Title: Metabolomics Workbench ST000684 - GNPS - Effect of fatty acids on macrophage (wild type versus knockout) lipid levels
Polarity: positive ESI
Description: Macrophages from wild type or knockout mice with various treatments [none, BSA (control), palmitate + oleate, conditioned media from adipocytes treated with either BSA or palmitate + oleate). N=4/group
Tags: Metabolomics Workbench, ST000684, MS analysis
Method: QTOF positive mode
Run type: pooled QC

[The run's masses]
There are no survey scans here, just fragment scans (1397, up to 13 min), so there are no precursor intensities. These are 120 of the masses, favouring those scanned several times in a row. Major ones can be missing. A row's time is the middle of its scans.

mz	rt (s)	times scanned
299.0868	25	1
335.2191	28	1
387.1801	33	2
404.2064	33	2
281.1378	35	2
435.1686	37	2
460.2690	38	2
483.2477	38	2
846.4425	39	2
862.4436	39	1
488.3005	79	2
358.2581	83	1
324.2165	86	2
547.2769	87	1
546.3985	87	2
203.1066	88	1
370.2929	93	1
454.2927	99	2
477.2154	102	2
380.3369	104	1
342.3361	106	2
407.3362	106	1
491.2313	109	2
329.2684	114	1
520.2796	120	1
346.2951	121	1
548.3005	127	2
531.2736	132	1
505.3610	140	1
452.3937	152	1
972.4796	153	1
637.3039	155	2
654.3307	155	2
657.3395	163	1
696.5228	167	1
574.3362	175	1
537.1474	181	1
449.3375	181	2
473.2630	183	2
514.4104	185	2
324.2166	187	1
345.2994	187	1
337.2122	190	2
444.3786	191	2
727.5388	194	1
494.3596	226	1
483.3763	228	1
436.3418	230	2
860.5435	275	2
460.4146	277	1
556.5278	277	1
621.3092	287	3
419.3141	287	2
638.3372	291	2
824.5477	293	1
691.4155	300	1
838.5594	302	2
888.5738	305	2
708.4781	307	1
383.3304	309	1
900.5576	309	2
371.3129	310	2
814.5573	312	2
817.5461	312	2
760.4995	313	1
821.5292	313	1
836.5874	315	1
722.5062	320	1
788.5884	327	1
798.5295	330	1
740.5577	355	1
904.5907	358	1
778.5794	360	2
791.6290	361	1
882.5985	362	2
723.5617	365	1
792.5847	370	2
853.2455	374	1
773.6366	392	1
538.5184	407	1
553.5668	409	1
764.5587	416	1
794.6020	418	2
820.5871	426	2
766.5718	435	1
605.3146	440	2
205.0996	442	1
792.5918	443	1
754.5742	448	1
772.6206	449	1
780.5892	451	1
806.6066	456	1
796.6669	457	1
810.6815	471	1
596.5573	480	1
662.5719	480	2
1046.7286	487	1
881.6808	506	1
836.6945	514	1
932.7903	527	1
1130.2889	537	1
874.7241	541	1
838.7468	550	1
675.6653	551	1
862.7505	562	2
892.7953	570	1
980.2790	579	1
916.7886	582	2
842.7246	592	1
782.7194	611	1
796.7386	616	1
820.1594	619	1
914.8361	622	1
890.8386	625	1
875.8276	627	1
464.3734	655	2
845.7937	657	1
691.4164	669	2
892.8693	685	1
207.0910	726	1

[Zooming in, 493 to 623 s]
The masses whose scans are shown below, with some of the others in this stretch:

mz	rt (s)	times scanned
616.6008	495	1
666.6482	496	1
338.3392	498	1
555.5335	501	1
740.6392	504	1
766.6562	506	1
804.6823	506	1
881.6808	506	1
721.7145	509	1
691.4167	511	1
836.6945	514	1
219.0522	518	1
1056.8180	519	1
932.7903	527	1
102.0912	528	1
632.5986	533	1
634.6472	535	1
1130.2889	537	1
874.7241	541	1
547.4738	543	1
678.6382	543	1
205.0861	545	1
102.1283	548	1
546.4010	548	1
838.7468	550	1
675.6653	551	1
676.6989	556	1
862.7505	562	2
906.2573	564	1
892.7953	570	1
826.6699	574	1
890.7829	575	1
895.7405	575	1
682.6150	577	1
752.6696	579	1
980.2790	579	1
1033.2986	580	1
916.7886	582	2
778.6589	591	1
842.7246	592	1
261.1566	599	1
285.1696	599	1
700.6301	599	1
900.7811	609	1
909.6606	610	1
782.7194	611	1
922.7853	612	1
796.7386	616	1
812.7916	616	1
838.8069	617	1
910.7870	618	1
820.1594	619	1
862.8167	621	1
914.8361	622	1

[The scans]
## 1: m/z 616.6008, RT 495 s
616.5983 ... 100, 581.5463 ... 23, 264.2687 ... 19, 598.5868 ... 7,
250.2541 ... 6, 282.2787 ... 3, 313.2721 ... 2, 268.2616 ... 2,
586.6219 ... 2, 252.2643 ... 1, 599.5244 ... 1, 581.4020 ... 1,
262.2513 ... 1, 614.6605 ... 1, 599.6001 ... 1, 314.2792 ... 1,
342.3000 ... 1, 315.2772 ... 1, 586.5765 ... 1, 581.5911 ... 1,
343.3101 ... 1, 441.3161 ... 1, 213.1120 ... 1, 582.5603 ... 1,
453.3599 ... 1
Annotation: Ion formula probably C41H78NO2+.

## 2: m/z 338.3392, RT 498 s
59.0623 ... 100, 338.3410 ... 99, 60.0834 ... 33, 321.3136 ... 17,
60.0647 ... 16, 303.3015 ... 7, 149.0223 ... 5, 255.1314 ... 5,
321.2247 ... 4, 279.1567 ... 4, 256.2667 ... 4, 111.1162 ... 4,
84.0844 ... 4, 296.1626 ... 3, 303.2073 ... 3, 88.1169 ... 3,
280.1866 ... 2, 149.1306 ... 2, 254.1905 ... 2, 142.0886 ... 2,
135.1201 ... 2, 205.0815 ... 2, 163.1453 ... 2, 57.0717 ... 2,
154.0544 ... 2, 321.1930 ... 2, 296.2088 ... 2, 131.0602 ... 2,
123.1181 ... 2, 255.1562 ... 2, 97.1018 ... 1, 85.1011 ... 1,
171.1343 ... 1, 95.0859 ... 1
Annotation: The ion is C22H44NO+. A better scan would help confirm this.

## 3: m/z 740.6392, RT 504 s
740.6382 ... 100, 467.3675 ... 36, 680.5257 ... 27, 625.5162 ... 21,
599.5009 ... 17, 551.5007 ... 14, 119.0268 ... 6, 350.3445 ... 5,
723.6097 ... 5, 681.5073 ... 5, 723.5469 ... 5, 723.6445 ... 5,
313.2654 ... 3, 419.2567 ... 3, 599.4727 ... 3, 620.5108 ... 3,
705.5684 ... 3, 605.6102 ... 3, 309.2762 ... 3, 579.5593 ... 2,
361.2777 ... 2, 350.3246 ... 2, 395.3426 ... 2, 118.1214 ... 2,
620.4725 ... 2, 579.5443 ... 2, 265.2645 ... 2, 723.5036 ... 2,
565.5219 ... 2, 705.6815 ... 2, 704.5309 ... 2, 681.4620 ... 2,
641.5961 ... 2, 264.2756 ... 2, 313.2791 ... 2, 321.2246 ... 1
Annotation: Ion formula probably C44H86NO7+. A better scan would help confirm this.

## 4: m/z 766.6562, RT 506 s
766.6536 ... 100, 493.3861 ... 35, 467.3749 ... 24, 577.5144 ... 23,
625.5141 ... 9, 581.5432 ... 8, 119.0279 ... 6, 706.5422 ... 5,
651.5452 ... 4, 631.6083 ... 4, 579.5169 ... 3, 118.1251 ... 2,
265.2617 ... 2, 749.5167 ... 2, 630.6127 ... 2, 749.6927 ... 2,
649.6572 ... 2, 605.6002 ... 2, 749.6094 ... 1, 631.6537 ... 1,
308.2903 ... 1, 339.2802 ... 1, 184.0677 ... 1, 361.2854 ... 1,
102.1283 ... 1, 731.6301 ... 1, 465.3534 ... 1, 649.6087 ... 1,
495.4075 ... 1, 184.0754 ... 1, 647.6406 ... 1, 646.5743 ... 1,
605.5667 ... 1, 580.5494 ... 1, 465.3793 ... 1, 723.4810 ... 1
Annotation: Ion formula probably C46H88NO7+.
Annotated peaks: 766.6536 = precursor | 651.5452 = C39H73NO6+• | 630.6127 = C42H80NO2+ (C4H8O5 lost) | 605.6002 = C44H77+ | 577.5144 = C37H69O4+ (C9H19NO3 lost) | 493.3861 = C30H53O5+ | 467.3749 = C28H51O5+

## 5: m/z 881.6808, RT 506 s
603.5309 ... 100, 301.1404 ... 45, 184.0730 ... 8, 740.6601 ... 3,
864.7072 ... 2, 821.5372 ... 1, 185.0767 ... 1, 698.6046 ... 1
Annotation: Ion formula probably C53H94NaO8+.
Annotated peaks: 301.1404 = C16H22NaO4+

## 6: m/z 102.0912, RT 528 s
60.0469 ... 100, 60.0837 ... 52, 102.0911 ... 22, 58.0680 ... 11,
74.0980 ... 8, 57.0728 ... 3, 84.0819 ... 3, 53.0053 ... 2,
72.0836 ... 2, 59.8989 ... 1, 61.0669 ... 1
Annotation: Ion formula probably C5H12NO+.

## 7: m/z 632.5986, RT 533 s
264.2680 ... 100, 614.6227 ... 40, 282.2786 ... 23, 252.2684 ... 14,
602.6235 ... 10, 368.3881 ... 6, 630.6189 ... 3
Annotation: The fragments point to ceramide: Cer 18:1;O2/23:2, C41H77NO3, [M+H]+.
Annotated peaks: 368.3881 = C24H50NO+ | 282.2786 = C18H36NO+ | 264.2680 = C18H34N+ | 252.2684 = C17H34N+

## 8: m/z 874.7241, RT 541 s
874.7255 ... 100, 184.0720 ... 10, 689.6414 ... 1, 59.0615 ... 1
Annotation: Ion formula probably C50H101NO8P+. Estimated probability 0.68.
Annotated peaks: 874.7255 = precursor | 689.6414 = C45H85O4+ | 184.0720 = C5H15NO4P+

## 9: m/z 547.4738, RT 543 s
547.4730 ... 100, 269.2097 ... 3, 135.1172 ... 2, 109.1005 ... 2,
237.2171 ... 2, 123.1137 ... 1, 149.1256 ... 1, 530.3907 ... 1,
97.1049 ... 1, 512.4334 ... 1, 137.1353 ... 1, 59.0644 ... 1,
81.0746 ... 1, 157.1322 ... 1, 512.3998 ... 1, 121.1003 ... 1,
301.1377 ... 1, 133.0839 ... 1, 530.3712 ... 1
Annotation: Losses from the precursor: H2O + NH3 to 512.4334. Small ions: 135.1172 C10H15+, 121.1003 C9H13+, 109.1005 C8H13+.

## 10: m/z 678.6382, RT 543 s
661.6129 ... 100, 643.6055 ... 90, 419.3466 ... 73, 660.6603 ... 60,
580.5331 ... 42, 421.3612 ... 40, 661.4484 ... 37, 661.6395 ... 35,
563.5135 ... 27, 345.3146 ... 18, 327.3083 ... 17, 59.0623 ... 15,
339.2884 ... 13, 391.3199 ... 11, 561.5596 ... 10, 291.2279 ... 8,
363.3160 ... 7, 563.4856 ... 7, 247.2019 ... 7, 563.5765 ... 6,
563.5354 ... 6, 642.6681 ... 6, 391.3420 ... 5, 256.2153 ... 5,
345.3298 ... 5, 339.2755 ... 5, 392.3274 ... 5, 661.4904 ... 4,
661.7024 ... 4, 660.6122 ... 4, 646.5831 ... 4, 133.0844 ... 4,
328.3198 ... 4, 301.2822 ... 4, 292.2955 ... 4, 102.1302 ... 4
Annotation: Ion formula probably C43H84NO4+. Another ion of the same compound would help confirm this.

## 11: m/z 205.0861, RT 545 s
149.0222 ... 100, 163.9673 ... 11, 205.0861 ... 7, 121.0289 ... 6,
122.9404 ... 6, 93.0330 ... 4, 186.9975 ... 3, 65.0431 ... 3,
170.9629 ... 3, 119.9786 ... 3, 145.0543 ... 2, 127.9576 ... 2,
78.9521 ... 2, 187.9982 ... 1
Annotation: [M+H-H2O]+ of C12H14O4; probably Monobutyl phthalate, CCCCOC(=O)c1ccccc1C(=O)O or a near isomer. Estimated probability 0.83.
Annotated peaks: 205.0861 = precursor | 149.0222 = C8H5O3+ (C4H8 lost) | 121.0289 = C7H5O2+ (C5H8O lost)
Candidates for C12H14O4 [M+H-H2O]+, with the chance of each: Monobutyl phthalate, CCCCOC(=O)c1ccccc1C(=O)O: 0.40 | none of these: 0.60

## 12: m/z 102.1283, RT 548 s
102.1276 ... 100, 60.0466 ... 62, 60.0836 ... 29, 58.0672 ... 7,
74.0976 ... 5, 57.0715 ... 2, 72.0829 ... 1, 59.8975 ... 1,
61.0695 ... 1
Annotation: Ion formula probably C6H16N+.

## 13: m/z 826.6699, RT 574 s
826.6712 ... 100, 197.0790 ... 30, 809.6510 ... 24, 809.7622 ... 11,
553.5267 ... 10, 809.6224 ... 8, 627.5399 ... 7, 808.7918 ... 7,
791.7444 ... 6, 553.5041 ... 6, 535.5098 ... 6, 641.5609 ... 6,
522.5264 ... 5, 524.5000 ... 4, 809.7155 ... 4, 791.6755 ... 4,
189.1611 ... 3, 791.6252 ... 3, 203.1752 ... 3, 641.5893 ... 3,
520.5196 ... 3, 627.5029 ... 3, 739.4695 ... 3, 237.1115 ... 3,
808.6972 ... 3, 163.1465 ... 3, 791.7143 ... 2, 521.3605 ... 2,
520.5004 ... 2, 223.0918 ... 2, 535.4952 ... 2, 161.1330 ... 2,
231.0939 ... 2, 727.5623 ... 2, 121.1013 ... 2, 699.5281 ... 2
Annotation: Small ions: 161.1330 C12H17+, 121.1013 C9H13+.

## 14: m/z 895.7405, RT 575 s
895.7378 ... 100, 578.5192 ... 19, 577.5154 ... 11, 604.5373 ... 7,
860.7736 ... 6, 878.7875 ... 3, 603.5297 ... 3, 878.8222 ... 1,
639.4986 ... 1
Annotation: Ion formula probably C55H100NaO7+.
Annotated peaks: 895.7378 = precursor | 639.4986 = C39H68NaO5+

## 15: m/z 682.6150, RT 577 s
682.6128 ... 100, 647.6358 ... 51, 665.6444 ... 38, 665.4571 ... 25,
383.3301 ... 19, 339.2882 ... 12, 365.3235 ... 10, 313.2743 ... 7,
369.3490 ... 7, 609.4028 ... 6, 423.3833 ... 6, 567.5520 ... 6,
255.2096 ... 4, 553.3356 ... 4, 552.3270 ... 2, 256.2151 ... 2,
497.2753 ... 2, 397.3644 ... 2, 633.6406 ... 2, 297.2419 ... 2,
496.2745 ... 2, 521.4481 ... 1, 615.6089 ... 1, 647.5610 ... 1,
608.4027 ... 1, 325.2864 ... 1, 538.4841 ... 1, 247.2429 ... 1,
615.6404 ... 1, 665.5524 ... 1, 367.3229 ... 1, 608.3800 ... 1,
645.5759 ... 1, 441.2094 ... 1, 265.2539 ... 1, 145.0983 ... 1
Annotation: Ion formula probably C45H80NO3+. A better scan would help confirm this.

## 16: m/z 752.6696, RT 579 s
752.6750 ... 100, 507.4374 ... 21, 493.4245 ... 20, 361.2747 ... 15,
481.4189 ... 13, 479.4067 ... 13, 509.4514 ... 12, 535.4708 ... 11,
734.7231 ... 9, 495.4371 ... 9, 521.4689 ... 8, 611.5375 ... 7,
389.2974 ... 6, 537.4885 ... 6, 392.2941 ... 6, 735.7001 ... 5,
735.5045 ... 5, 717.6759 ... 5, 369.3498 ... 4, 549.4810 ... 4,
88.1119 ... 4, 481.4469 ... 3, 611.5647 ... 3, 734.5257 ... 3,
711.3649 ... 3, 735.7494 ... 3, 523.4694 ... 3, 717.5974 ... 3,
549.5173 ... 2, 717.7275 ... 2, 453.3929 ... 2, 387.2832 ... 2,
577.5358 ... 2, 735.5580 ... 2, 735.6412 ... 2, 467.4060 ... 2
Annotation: Ion formula probably C46H90NO6+.
Annotated peaks: 752.6750 = precursor | 537.4885 = C34H65O4+ | 535.4708 = C34H63O4+ | 523.4694 = C33H63O4+ | 507.4374 = C32H59O4+ | 495.4371 = C31H59O4+ | 493.4245 = C31H57O4+ | 479.4067 = C30H55O4+ | 467.4060 = C29H55O4+ | 453.3929 = C28H53O4+ | 369.3498 = C27H45+ | 361.2747 = C23H37O3+

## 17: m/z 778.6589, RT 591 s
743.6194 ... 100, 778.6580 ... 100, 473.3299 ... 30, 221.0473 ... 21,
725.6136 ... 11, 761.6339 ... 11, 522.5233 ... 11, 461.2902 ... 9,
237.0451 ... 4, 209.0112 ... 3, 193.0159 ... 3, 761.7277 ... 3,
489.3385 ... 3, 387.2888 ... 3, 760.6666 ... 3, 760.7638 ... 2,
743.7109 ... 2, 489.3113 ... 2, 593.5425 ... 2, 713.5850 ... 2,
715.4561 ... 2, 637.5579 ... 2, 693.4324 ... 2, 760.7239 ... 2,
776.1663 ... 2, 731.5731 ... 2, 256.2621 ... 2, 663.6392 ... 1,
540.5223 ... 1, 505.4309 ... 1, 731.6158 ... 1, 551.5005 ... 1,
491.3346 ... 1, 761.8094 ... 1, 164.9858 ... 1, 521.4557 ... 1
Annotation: Losses from the precursor: NH3 to 761.6339, H2O + NH3 to 743.6194.

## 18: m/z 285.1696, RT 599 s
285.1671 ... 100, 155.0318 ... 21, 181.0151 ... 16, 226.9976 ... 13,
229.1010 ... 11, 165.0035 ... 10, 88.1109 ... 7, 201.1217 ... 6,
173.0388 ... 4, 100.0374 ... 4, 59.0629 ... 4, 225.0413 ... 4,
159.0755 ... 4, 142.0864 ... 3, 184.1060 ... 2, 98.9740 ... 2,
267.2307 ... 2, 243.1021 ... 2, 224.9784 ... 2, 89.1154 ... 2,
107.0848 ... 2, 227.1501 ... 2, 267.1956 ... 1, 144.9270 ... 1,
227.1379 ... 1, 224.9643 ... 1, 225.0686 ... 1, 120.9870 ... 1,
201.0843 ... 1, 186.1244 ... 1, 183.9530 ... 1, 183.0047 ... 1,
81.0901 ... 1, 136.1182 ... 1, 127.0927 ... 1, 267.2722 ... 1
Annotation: Small ions: 107.0848 C8H11+, 88.1109 C5H14N+.

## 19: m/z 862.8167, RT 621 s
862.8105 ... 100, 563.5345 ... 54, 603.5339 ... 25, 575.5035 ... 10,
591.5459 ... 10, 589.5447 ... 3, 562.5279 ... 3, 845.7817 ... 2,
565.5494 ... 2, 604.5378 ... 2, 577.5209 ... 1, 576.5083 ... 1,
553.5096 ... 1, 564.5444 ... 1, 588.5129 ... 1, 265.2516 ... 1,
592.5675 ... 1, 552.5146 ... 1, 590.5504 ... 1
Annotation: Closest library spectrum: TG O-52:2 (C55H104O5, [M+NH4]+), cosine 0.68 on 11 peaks; too weak to name it.

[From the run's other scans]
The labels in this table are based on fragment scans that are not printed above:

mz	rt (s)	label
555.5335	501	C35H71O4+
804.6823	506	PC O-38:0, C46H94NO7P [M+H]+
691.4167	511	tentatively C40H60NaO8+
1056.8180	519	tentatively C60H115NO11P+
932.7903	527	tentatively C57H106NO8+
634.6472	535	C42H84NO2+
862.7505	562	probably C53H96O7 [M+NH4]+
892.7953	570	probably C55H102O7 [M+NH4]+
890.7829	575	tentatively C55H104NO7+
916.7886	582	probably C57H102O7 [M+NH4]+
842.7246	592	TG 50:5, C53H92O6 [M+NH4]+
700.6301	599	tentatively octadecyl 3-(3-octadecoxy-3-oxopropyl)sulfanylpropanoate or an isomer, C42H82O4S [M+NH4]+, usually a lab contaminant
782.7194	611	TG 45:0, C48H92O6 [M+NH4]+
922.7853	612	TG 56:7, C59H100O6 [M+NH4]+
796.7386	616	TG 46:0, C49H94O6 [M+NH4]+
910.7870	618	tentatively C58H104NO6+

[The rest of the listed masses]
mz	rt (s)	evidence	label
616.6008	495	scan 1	tentatively C41H78NO2+
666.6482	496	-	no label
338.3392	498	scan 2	probably C22H44NO+
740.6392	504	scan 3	tentatively C44H86NO7+
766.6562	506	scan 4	tentatively C46H88NO7+
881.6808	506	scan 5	tentatively C53H94NaO8+
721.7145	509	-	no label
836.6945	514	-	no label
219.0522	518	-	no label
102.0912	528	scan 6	tentatively C5H12NO+
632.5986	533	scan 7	Cer 18:1;O2/23:2, C41H77NO3 [M+H]+
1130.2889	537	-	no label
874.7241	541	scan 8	tentatively C50H101NO8P+
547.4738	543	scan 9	no label
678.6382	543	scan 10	tentatively C43H84NO4+
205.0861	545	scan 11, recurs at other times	likely Monobutyl phthalate or an isomer, C12H14O4 [M+H-H2O]+, usually a lab contaminant (perhaps background, or a peak's tail)
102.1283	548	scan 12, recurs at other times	tentatively C6H16N+ (perhaps background, or a peak's tail)
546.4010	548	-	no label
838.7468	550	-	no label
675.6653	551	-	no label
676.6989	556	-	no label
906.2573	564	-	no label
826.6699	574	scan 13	no label
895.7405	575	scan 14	tentatively C55H100NaO7+
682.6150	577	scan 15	tentatively C45H80NO3+
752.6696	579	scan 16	tentatively C46H90NO6+
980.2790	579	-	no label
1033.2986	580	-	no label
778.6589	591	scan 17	no label
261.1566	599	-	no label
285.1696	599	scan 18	no label
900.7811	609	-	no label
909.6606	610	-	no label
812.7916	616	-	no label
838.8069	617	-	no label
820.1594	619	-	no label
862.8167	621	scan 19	no label
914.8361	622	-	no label